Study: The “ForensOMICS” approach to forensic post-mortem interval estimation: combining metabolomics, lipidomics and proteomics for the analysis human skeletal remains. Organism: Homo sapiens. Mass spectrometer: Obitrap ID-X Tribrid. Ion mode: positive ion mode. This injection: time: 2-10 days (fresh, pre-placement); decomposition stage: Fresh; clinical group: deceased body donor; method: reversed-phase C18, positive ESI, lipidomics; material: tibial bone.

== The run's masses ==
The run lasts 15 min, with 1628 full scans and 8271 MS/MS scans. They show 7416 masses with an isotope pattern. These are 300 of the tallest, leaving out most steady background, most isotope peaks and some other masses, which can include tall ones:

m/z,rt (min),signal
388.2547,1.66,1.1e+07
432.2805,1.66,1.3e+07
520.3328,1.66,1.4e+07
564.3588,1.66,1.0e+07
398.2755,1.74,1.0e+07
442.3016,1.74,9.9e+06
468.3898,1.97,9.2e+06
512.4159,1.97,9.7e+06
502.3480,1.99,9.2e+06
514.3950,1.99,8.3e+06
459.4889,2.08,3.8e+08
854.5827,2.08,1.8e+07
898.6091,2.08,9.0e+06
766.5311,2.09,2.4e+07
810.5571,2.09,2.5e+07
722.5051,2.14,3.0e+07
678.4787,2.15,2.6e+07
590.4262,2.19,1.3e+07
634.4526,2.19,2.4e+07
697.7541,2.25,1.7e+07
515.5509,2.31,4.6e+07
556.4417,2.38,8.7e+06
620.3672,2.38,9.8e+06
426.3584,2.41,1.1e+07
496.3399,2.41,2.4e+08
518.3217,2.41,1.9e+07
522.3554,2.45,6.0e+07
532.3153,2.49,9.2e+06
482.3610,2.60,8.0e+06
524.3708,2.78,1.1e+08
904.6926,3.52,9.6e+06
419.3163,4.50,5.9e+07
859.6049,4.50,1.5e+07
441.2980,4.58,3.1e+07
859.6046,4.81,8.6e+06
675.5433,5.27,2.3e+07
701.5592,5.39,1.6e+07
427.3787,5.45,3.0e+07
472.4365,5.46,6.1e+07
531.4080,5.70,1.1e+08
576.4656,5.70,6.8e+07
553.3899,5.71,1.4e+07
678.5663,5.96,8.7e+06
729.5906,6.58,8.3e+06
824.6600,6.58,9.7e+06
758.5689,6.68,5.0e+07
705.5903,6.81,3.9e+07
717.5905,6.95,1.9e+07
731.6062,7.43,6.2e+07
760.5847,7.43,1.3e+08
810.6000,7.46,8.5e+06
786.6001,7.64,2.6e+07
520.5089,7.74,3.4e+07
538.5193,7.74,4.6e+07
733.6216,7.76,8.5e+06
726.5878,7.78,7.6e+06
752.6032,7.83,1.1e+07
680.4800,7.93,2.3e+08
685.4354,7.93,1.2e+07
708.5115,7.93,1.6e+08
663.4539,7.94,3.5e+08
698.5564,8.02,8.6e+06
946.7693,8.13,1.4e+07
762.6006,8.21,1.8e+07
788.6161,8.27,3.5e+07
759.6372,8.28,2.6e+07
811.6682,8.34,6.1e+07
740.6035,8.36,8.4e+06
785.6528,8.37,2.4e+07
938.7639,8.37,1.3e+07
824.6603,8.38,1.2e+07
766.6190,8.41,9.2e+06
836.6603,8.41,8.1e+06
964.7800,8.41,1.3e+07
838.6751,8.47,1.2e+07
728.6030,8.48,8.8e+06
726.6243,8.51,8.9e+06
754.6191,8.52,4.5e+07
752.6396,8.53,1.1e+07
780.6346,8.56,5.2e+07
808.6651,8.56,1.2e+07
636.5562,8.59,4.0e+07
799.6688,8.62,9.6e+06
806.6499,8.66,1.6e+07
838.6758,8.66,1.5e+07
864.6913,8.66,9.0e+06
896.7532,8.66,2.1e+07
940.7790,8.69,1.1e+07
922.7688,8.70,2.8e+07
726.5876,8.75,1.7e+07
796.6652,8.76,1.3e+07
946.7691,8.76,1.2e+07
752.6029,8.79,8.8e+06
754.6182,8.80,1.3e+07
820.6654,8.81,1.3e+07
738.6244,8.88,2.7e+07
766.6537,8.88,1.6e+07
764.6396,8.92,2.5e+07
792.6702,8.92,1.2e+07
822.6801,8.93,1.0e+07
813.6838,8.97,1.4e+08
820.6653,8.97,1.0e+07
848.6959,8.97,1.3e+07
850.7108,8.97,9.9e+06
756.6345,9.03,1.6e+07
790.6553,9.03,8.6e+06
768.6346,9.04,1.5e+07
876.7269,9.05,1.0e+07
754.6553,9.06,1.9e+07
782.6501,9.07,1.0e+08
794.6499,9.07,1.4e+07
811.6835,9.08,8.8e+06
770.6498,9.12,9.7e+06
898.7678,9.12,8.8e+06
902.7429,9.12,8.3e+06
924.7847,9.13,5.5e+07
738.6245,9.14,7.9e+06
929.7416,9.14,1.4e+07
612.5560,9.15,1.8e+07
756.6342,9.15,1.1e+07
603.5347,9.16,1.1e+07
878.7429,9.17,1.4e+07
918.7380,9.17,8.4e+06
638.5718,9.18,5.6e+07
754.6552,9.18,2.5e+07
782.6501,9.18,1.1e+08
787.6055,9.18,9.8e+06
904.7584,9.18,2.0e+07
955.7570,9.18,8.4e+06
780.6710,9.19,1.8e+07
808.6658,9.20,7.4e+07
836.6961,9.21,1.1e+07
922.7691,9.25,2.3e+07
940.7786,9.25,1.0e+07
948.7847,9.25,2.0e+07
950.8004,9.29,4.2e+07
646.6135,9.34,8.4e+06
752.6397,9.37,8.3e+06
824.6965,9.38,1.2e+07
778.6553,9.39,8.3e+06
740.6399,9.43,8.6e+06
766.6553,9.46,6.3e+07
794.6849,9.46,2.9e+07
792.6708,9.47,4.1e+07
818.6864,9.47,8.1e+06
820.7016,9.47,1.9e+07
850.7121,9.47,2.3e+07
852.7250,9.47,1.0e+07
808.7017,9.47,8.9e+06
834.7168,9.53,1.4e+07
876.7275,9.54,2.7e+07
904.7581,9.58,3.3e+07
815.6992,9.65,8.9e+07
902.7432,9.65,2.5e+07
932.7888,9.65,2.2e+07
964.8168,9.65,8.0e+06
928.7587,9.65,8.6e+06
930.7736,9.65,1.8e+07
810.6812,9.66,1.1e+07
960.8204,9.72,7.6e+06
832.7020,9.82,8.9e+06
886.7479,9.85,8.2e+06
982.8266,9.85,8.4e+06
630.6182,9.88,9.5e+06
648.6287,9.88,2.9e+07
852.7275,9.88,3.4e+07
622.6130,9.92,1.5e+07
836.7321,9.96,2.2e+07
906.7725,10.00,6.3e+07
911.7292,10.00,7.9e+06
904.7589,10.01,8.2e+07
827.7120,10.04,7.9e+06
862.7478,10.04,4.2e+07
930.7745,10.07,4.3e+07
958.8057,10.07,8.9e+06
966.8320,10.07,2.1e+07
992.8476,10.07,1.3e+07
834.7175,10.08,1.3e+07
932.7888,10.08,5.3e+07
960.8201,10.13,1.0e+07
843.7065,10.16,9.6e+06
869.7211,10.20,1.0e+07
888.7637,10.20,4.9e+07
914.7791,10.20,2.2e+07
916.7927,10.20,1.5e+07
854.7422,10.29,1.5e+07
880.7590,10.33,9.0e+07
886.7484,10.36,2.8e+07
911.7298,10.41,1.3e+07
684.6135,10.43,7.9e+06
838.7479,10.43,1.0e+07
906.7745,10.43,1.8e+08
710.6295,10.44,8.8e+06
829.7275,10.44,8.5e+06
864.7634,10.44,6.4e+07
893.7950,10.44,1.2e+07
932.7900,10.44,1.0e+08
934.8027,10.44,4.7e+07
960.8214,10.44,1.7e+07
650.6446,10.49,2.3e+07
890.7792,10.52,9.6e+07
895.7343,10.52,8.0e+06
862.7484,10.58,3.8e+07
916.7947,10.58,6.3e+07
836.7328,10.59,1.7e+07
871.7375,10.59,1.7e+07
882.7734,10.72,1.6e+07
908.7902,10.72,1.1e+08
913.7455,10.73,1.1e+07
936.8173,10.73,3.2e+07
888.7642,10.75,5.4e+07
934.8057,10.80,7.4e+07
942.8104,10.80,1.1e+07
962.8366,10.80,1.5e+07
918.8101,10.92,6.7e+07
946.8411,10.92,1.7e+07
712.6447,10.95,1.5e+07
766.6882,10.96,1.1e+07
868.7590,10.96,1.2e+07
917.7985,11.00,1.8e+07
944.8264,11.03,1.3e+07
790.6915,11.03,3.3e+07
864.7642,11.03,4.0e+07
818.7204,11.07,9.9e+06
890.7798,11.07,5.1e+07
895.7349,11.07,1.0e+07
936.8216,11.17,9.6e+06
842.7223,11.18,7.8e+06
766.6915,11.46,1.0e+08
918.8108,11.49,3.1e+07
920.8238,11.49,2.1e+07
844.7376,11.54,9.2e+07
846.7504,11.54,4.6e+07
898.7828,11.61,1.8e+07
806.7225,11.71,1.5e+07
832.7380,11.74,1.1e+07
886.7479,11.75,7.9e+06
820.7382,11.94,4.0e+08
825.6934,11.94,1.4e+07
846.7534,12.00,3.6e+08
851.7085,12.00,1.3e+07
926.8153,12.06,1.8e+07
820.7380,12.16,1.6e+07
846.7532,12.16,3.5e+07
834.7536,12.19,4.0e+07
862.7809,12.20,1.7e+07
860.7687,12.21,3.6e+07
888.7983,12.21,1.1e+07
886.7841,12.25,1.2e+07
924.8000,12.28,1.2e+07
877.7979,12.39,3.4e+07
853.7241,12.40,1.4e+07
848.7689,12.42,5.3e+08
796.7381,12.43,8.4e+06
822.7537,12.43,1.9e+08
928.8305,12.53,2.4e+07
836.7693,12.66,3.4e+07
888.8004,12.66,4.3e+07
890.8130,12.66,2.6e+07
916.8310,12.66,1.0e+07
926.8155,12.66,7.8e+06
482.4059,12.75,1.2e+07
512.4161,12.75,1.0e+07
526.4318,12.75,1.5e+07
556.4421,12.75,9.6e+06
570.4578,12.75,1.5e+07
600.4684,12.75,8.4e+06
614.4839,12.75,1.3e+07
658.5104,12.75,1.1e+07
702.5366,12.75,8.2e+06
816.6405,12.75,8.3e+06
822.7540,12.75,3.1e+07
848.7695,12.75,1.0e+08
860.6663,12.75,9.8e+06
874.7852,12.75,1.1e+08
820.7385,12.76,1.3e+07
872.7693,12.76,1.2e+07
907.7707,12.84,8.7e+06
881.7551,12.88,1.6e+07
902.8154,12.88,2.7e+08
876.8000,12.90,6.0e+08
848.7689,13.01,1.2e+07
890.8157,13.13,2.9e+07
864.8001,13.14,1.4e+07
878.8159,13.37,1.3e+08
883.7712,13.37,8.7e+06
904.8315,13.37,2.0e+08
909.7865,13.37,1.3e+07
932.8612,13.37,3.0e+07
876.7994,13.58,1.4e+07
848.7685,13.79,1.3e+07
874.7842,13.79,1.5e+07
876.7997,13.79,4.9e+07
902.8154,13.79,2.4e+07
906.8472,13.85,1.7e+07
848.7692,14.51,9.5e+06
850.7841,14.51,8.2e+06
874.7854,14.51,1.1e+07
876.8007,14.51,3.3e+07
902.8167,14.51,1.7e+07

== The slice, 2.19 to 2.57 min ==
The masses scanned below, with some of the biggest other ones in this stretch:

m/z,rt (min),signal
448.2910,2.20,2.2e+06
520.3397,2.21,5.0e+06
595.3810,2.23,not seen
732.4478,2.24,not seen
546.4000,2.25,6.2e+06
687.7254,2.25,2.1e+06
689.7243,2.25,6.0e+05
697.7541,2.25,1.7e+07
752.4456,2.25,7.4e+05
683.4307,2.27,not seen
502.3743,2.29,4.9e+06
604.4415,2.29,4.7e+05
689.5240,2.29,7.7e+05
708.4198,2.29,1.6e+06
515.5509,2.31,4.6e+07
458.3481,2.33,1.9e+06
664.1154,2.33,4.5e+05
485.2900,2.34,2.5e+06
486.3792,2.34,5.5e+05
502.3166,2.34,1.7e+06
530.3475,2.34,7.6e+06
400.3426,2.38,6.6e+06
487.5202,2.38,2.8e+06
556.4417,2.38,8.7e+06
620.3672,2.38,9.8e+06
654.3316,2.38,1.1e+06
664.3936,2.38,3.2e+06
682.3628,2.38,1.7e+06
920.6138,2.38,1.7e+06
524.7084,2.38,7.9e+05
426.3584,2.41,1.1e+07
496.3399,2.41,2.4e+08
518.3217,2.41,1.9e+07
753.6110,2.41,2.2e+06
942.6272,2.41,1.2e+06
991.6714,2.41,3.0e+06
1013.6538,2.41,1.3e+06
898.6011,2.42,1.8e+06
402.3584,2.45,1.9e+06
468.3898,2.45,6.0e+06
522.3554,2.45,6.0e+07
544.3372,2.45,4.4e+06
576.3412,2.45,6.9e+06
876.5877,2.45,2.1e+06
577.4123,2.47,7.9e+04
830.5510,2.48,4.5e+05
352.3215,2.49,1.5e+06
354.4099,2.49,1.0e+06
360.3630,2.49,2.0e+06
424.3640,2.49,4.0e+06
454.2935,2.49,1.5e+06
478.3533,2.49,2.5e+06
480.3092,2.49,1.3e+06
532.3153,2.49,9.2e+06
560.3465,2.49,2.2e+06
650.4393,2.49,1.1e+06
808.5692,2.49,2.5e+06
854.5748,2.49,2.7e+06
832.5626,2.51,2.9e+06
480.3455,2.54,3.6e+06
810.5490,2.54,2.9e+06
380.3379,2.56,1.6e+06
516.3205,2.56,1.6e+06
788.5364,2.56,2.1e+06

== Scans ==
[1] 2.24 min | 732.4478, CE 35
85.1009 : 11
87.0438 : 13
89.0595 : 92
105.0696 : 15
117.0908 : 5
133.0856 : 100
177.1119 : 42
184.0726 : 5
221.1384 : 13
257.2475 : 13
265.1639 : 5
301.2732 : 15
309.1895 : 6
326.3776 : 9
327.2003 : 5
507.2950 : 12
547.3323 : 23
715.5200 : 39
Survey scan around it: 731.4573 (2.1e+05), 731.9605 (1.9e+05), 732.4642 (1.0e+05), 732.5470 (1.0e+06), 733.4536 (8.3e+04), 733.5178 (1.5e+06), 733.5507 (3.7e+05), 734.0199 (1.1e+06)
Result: By mass alone: 117.0908 C6H13O2+, 105.0696 C8H9+, 89.0595 C4H9O2+, 87.0438 C4H7O2+, 85.1009 C6H13+. Possible markers: 89.0595 (polyethylene glycol unit).

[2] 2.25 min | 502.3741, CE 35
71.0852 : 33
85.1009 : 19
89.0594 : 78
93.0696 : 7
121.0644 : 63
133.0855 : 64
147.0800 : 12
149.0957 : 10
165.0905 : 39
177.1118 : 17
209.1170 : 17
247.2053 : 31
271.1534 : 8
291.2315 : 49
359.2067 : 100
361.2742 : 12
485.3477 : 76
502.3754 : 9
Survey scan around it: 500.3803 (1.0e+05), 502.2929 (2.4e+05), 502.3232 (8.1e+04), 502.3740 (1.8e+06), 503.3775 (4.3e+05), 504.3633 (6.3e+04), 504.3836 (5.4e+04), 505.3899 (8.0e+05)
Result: C27H52NO7+; most likely C27H48O7 as [M+NH4]+. No structure assigned.
Possible structures for C27H48O7 [M+NH4]+ (probability): CCCCCCC(C)(C)c1ccc(OCCOCCOCCOCCOCCOCCO)cc1, p=0.21; CCCCCCCCCc1ccc(OCCOCCOCCOCCOCCOCCO)cc1, p=0.14; other, p=0.65
Peak assignments: 71.0852 = C5H11+; 85.1009 = C6H13+; 93.0696 = C7H9+; 121.0644 = C8H9O+; 147.0800 = C10H11O+; 149.0957 = C10H13O+; 165.0905 = C10H13O2+; 209.1170 = C12H17O3+; 247.2053 = C17H27O+; 271.1534 = C14H23O5+; 359.2067 = C18H31O7+; 485.3477 = C27H49O7+ (loss of NH3); 502.3754 = C27H52NO7+ (precursor)

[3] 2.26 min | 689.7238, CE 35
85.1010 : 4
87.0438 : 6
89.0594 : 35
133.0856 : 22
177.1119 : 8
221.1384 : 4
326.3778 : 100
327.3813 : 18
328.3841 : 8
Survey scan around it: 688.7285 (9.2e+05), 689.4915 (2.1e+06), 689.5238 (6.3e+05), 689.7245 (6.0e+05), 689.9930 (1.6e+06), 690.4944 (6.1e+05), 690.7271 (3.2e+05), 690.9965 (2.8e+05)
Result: By mass alone: 89.0594 C4H9O2+, 87.0438 C4H7O2+. Possible markers: 89.0594 (polyethylene glycol unit). The spectrum may be mixed.

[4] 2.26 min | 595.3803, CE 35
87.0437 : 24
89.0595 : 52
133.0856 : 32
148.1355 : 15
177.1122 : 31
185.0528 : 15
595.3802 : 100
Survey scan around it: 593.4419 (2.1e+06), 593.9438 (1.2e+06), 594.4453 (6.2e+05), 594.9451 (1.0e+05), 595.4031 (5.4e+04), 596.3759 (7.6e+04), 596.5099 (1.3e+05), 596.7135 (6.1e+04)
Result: Tentatively CCCCCCCCCc1ccc(OCCOCCOCCOCCOCCOCCOCCOCCO)cc1 or a related isomer (C31H56O9, [M+Na]+). Class: Phenol ethers. This ion alone may not settle the call.
Peak assignments: 87.0437 = C4H7O2+; 595.3802 = C31H56NaO9+ (precursor)

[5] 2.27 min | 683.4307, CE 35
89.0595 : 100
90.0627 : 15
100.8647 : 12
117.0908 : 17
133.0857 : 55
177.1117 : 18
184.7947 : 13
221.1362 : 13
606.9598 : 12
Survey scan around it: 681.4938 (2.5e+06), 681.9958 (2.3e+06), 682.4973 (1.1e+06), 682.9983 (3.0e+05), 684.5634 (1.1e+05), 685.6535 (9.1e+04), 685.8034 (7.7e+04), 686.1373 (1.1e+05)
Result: Best ion formula, uncertain: C35H64NaO11+. This ion alone may not settle the call.
Peak assignments: 89.0595 = C4H9O2+; 117.0908 = C6H13O2+

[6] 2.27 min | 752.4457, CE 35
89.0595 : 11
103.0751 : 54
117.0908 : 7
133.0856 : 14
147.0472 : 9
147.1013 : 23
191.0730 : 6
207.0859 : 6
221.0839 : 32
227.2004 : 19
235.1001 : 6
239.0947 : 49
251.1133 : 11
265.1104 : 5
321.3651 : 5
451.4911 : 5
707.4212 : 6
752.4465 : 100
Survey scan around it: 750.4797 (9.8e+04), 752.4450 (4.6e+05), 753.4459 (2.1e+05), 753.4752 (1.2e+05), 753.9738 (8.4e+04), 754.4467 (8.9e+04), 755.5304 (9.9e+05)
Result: By mass alone: 147.1013 C7H15O3+, 117.0908 C6H13O2+, 103.0751 C5H11O2+, 89.0595 C4H9O2+. Possible markers: 89.0595 (polyethylene glycol unit).

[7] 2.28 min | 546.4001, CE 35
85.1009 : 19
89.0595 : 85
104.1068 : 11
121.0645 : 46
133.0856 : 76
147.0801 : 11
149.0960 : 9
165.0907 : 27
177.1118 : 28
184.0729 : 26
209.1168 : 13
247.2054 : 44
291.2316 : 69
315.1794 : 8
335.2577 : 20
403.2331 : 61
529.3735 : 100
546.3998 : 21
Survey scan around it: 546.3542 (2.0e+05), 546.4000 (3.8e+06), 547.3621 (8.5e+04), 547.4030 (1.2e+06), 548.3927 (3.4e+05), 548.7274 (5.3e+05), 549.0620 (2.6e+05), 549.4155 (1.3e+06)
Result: Ion formula C29H56NO8+; adduct and structure open.
Peak assignments: 85.1009 = C6H13+; 121.0645 = C8H9O+; 147.0801 = C10H11O+; 149.0960 = C10H13O+; 165.0907 = C10H13O2+; 209.1168 = C12H17O3+; 247.2054 = C17H27O+; 291.2316 = C19H31O2+; 315.1794 = C16H27O6+; 403.2331 = C20H35O8+; 529.3735 = C29H53O8+ (loss of NH3); 546.3998 = C29H56NO8+ (precursor)

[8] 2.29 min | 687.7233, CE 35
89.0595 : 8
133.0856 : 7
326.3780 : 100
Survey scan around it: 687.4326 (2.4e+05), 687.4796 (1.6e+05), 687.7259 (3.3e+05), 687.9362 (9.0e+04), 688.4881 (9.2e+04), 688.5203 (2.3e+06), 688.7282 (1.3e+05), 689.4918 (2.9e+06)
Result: By mass alone: 89.0595 C4H9O2+. The spectrum may be mixed.

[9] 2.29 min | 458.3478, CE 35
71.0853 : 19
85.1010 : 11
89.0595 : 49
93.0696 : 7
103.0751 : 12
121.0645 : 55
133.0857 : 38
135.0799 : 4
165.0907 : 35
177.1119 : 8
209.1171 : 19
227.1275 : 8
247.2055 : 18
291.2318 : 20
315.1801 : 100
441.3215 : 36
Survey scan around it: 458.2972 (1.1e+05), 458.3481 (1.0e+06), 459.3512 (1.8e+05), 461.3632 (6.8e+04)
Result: C25H48NO6+; most likely C25H44O6 as [M+NH4]+. No structure assigned. Class: Benzene and substituted derivatives.
Possible structures for C25H44O6 [M+NH4]+ (probability): CCCCCCC(C)(C)c1ccc(OCCOCCOCCOCCOCCO)cc1, p=0.28; CCCCCCCCCc1ccc(OCCOCCOCCOCCOCCO)cc1, p=0.14; other, p=0.58
Peak assignments: 71.0853 = C5H11+; 85.1010 = C6H13+; 93.0696 = C7H9+; 103.0751 = C5H11O2+; 121.0645 = C8H9O+; 135.0799 = C9H11O+; 165.0907 = C10H13O2+; 209.1171 = C12H17O3+; 227.1275 = C12H19O4+; 247.2055 = C17H27O+; 315.1801 = C16H27O6+; 441.3215 = C25H45O6+ (loss of NH3)

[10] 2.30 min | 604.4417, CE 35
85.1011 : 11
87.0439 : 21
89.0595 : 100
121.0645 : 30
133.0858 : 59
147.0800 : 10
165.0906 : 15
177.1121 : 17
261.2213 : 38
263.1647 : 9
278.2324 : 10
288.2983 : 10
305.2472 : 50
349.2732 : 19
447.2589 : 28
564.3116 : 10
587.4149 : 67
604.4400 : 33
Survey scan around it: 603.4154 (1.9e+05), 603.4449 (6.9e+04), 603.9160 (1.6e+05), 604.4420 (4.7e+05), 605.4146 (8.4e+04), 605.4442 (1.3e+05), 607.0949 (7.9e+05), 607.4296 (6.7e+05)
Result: C32H62NO9+; most likely C32H58O9 as [M+NH4]+. No structure assigned.
Possible structures for C32H58O9 [M+NH4]+ (probability): CCCCCCCCCCc1ccc(OCCOCCOCCOCCOCCOCCOCCOCCO)cc1 (in silico), p=0.10; other, p=0.90
Peak assignments: 85.1011 = C6H13+; 87.0439 = C4H7O2+; 121.0645 = C8H9O+; 147.0800 = C10H11O+; 165.0906 = C10H13O2+; 261.2213 = C18H29O+; 263.1647 = C16H23O3+; 278.2324 = C14H32NO4+; 305.2472 = C20H33O2+; 447.2589 = C22H39O9+; 587.4149 = C32H59O9+ (loss of NH3); 604.4400 = C32H62NO9+ (precursor)

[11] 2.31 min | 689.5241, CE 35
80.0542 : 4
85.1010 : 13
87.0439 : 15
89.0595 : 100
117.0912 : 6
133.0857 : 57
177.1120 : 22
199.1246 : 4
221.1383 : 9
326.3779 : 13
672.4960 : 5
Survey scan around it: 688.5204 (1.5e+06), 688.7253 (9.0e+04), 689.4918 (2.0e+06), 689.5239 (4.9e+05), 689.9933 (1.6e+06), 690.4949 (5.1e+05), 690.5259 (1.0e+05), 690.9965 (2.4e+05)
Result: By mass alone: 117.0912 C6H13O2+, 89.0595 C4H9O2+, 87.0439 C4H7O2+, 85.1010 C6H13+. Possible markers: 89.0595 (polyethylene glycol unit). The spectrum may be mixed.

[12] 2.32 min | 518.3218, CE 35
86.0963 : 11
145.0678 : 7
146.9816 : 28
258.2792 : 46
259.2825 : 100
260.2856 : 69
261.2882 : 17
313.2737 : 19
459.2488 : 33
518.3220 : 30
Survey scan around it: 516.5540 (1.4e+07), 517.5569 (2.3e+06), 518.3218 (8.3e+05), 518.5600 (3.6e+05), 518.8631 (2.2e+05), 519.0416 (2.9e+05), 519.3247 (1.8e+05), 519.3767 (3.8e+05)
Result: Best ion formula, uncertain: C24H50NNaO7P+. Some main peaks are unassigned, so the spectrum may be mixed.

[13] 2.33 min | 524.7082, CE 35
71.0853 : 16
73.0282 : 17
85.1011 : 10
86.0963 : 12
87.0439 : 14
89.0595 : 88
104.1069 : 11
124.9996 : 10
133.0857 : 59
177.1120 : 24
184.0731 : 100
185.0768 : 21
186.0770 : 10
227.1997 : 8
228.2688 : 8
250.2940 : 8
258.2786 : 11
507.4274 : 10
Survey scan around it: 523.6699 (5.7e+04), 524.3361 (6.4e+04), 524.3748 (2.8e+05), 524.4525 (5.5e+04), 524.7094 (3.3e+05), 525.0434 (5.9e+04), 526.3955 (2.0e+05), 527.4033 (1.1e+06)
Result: By mass alone: 104.1069 C5H14NO+, 89.0595 C4H9O2+, 87.0439 C4H7O2+, 86.0963 C5H12N+, 85.1011 C6H13+, 73.0282 C3H5O2+, 71.0853 C5H11+. Possible markers: 89.0595 (polyethylene glycol unit). The spectrum may be mixed.

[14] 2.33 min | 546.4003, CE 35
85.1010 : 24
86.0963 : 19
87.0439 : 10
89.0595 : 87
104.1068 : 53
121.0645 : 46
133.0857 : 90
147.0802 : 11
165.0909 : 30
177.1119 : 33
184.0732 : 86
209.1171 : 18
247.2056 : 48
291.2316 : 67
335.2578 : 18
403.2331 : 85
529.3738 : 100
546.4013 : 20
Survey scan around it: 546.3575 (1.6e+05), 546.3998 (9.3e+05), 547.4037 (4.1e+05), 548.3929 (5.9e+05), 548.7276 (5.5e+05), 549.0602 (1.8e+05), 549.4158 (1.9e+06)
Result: Tentative formulas, best first: C29H56NO8+ 0.84. Assuming C29H56NO8+: peaks explained: 529.3738 C29H53O8+, 403.2331 C20H35O8+, 291.2316 C19H31O2+, 247.2056 C17H27O+, 209.1171 C12H17O3+, 165.0909 C10H13O2+, 147.0802 C10H11O+, 121.0645 C8H9O+, 87.0439 C4H7O2+, 85.1010 C6H13+. Neutral losses: NH3 to 529.3738.

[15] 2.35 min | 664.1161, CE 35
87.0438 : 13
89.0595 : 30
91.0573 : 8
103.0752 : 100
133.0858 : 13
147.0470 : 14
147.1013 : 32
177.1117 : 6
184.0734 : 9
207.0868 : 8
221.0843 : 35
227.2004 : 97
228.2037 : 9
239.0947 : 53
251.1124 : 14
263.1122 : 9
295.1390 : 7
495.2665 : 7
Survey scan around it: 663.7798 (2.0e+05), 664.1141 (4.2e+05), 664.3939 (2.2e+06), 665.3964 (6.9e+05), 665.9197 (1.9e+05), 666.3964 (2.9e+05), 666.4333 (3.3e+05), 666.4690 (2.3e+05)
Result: By mass alone: 147.1013 C7H15O3+, 103.0752 C5H11O2+, 89.0595 C4H9O2+, 87.0438 C4H7O2+. Possible markers: 89.0595 (polyethylene glycol unit). The spectrum may be mixed.

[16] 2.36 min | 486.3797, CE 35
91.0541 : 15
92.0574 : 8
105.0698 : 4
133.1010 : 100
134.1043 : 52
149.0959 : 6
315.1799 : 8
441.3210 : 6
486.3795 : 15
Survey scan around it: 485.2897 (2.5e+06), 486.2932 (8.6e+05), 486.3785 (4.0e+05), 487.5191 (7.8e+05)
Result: By mass alone: 149.0959 C10H13O+, 91.0541 C7H7+. The spectrum may be mixed.

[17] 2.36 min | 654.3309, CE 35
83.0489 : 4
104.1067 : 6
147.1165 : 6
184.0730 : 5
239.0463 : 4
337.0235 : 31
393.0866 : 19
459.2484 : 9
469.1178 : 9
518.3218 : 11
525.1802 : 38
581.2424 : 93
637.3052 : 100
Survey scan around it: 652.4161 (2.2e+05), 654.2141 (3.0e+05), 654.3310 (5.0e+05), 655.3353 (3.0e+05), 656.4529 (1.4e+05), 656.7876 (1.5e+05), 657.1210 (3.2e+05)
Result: [M+NH4]+ of C33H50O8P2; best candidate, uncertain: CC(C)(C)c1ccc(OP2(=O)OCC3(CO2)COP(=O)(Oc2ccc(C(C)(C)C)cc2C(C)(C)C)OC3)c(C(C)(C)C)c1.
Possible structures for C33H50O8P2 [M+NH4]+ (probability): CC(C)(C)c1ccc(OP2(=O)OCC3(CO2)COP(=O)(Oc2ccc(C(C)(C)C)cc2C(C)(C)C)OC3)c(C(C)(C)C)c1, p=0.65; other, p=0.35
Peak assignments: 83.0489 = C5H7O+; 147.1165 = C11H15+; 184.0730 = C5H15NO4P+; 239.0463 = C11H12O4P+; 337.0235 = C11H15O8P2+; 393.0866 = C15H23O8P2+; 469.1178 = C21H27O8P2+; 525.1802 = C25H35O8P2+; 581.2424 = C29H43O8P2+ (loss of C4H11N); 637.3052 = C33H51O8P2+ (loss of NH3)

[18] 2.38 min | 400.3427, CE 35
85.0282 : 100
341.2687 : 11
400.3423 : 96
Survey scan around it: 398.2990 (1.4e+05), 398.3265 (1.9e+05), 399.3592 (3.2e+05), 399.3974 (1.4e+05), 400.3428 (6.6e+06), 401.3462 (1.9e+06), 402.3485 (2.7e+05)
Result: Lipid: CAR 16:0 (C23H45NO4, [M+H]+). Branching and the place of the chain on the backbone are not determined.
Peak assignments: 85.0282 = C4H5O2+; 341.2687 = C20H37O4+ (loss of C3H9N); 400.3423 = C23H46NO4+ (precursor)

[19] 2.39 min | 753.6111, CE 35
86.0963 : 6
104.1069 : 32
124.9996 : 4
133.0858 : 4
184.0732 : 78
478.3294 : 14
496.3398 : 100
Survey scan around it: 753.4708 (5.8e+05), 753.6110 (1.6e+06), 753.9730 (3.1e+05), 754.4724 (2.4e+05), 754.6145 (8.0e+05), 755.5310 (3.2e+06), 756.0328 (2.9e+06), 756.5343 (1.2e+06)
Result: By mass alone: 104.1069 C5H14NO+, 86.0963 C5H12N+. Possible markers: 104.1069 (choline).

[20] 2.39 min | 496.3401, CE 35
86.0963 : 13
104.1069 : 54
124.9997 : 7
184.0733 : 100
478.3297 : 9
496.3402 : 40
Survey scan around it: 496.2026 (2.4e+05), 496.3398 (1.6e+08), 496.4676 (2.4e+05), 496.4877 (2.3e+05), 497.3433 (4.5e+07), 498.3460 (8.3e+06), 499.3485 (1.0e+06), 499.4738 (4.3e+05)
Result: Appears at about the same time as scan 12, and together they fit one molecule, C24H50NO7P, as [M+Na]+ there and [M+H]+ here. lysophosphatidylcholine; LPC 16:0; C24H50NO7P; [M+H]+. Branching and the place of the chain on the backbone are not determined.
Peak assignments: 86.0963 = C5H12N+; 104.1069 = C5H14NO+; 124.9997 = C2H6O4P+; 184.0733 = C5H15NO4P+; 478.3297 = C24H49NO6P+ (loss of H2O); 496.3402 = C24H51NO7P+ (precursor)

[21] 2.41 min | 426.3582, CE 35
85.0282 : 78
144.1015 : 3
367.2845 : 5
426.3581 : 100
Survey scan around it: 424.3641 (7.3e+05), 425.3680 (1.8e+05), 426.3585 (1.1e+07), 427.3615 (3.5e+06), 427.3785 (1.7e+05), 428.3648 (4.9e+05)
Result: Ion formula C25H48NO4+; adduct and structure open. Class: Fatty Acyls.
Peak assignments: 85.0282 = C4H5O2+; 144.1015 = C7H14NO2+; 367.2845 = C22H39O4+ (loss of C3H9N); 426.3581 = C25H48NO4+ (precursor)

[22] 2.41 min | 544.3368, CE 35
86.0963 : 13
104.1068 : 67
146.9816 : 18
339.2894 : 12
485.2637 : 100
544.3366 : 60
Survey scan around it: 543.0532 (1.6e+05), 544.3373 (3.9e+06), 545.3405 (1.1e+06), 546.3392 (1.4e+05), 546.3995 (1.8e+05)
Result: [M+Na]+ of LPC 18:1, C26H52NO7P; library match, given at the level the spectrum supports.
Peak assignments: 86.0963 = C5H12N+; 104.1068 = C5H14NO+; 146.9816 = C2H5NaO4P+; 339.2894 = C21H39O3+; 485.2637 = C23H43NaO7P+ (loss of C3H9N); 544.3366 = C26H52NNaO7P+ (precursor)

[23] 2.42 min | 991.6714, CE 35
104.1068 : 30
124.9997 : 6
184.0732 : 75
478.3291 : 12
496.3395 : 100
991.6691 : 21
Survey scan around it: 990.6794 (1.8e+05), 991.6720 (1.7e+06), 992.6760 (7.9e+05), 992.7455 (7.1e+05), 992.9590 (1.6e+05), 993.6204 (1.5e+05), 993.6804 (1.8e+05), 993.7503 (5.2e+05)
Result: Appears at about the same time as scan 20, and together they fit one molecule, C24H50NO7P, as [M+H]+ there and [2M+H]+ here. The ion is then C48H101N2O14P2+.
Peak assignments: 104.1068 = C5H14NO+; 124.9997 = C2H6O4P+; 184.0732 = C5H15NO4P+; 991.6691 = C48H101N2O14P2+ (precursor)

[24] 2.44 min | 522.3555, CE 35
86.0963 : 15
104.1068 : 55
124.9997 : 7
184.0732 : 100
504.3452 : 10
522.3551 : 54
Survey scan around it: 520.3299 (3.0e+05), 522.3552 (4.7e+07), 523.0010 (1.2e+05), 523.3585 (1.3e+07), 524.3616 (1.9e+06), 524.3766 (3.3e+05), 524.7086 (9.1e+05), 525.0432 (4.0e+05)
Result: Elutes with scan 22, and together they fit one molecule, C26H52NO7P, as [M+Na]+ there and [M+H]+ here. lysophosphatidylcholine; LPC 18:1; C26H52NO7P; [M+H]+.
Peak assignments: 86.0963 = C5H12N+; 104.1068 = C5H14NO+; 124.9997 = C2H6O4P+; 184.0732 = C5H15NO4P+; 504.3452 = C26H51NO6P+ (loss of H2O); 522.3551 = C26H53NO7P+ (precursor)

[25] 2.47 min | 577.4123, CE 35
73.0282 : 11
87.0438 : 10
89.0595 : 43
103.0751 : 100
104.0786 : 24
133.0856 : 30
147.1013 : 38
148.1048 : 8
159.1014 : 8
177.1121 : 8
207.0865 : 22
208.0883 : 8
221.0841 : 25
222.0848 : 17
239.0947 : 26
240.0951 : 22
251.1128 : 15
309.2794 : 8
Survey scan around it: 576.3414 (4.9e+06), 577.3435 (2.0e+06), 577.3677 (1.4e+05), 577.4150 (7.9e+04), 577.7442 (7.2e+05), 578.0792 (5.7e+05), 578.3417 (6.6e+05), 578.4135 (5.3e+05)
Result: By mass alone: 159.1014 C8H15O3+, 147.1013 C7H15O3+, 103.0751 C5H11O2+, 89.0595 C4H9O2+, 87.0438 C4H7O2+, 73.0282 C3H5O2+. Possible markers: 89.0595 (polyethylene glycol unit). The spectrum may be mixed.

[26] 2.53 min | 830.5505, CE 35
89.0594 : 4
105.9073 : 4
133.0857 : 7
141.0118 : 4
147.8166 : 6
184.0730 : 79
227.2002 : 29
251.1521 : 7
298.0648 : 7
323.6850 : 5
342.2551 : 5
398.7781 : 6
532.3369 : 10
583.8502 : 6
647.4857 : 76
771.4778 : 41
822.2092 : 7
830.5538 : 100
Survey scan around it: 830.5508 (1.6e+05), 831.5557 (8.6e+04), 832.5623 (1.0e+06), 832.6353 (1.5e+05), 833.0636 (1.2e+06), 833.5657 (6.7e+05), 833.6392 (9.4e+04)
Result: Best ion formula, uncertain: C42H82NNaO11P+. Class: Glycerophospholipids. This ion alone may not settle the call.
Peak assignments: 227.2002 = C14H27O2+; 771.4778 = C39H73NaO11P+ (loss of C3H9N); 830.5538 = C42H82NNaO11P+ (precursor)

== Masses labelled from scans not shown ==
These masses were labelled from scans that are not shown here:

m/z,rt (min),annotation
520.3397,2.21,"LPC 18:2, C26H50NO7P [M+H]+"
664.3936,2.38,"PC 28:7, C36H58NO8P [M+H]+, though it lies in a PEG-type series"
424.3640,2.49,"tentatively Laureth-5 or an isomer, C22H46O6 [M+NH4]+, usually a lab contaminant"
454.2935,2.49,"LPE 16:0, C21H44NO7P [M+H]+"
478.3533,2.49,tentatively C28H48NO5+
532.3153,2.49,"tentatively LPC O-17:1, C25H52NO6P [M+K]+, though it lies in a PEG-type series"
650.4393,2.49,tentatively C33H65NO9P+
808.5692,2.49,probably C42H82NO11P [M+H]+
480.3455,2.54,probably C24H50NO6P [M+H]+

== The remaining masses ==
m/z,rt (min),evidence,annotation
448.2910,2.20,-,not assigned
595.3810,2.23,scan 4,"tentatively CCCCCCCCCc1ccc(OCCOCCOCCOCCOCCOCCOCCOCCO)cc1 or an isomer, C31H56O9 [M+Na]+, usually a lab contaminant (not in the survey scan, so doubtful)"
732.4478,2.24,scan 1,not assigned
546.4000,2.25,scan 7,"C29H56NO8+, in a PEG-type series, so probably a contaminant"
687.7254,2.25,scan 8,not assigned
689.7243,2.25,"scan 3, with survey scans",probably an isotope peak of 687.7254
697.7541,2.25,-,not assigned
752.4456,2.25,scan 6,not assigned
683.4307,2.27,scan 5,"tentatively C35H64NaO11+ (not in the survey scan, so doubtful)"
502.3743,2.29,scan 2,"probably C27H48O7 [M+NH4]+, in a PEG-type series, so probably a contaminant"
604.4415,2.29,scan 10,probably C32H58O9 [M+NH4]+
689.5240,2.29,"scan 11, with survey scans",probably an isotope peak of 688.5203
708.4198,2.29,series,"likely a PEG-type polymer or detergent, one of a series with steps of C2H4O"
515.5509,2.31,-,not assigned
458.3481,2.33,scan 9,"probably C25H44O6 [M+NH4]+, in a PEG-type series, so probably a contaminant"
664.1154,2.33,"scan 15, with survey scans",probably an isotope peak of 663.7809
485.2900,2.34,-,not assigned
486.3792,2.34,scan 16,not assigned
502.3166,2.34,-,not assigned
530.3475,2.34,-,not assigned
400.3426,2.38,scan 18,"CAR 16:0, C23H45NO4 [M+H]+"
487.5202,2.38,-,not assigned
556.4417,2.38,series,"likely a PEG-type polymer or detergent, one of a series with steps of C2H4O"
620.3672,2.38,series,"likely a PEG-type polymer or detergent, one of a series with steps of C2H4O"
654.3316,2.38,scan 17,"tentatively CC(C)(C)c1ccc(OP2(=O)OCC3(CO2)COP(=O)(Oc2ccc(C(C)(C)C)cc2C(C)(C)C)OC3)c(C(C)(C)C)c1, C33H50O8P2 [M+NH4]+, usually a lab contaminant"
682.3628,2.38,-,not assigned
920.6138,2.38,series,"likely a PEG-type polymer or detergent, one of a series with steps of C2H4O"
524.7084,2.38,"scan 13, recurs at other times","not assigned (perhaps background, or a peak's tail)"
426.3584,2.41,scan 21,C25H48NO4+
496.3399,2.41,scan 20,"LPC 16:0, C24H50NO7P [M+H]+"
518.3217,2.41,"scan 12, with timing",probably [M+Na]+ of the molecule that gives 496.3399 (LPC 16:0)
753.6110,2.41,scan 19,not assigned
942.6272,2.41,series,"likely a PEG-type polymer or detergent, one of a series with steps of C2H4O"
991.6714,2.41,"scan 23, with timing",probably [2M+H]+ of the molecule that gives 496.3399 (LPC 16:0)
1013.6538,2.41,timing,probably [2M+Na]+ of the molecule that gives 496.3399 (LPC 16:0)
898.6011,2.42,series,"likely a PEG-type polymer or detergent, one of a series with steps of C2H4O"
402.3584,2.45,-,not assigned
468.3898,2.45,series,"likely a PEG-type polymer or detergent, one of a series with steps of C2H4O"
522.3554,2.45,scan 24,"LPC 18:1, C26H52NO7P [M+H]+"
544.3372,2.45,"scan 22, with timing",probably [M+Na]+ of the molecule that gives 522.3554 (LPC 18:1)
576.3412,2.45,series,"likely a PEG-type polymer or detergent, one of a series with steps of C2H4O"
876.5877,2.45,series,"likely a PEG-type polymer or detergent, one of a series with steps of C2H4O"
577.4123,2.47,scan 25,not assigned
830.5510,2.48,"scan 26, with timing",probably [M+Na]+ of the molecule that gives 808.5692 (C42H82NO11P)
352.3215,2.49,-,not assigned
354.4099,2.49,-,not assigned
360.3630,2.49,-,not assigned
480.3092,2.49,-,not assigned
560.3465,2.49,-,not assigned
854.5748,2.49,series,"likely a PEG-type polymer or detergent, one of a series with steps of C2H4O"
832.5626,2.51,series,"likely a PEG-type polymer or detergent, one of a series with steps of C2H4O"
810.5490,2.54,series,"likely a PEG-type polymer or detergent, one of a series with steps of C2H4O"
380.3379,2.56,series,"likely a PEG-type polymer or detergent, one of a series with steps of C2H4O"
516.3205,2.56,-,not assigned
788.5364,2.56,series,"likely a PEG-type polymer or detergent, one of a series with steps of C2H4O"

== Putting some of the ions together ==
- At 2.41 min, 4 masses probably come from one molecule, LPC 16:0 (C24H50NO7P): 496.3399 [M+H]+, 518.3217 [M+Na]+, 991.6714 [2M+H]+ and 1013.6538 [2M+Na]+.
- At 2.45 min, 2 masses probably come from one molecule, LPC 18:1 (C26H52NO7P): 522.3554 [M+H]+ and 544.3372 [M+Na]+.
- At 2.49 min, 2 masses probably come from one molecule, C42H82NO11P: 808.5692 [M+H]+ and 830.5510 [M+Na]+.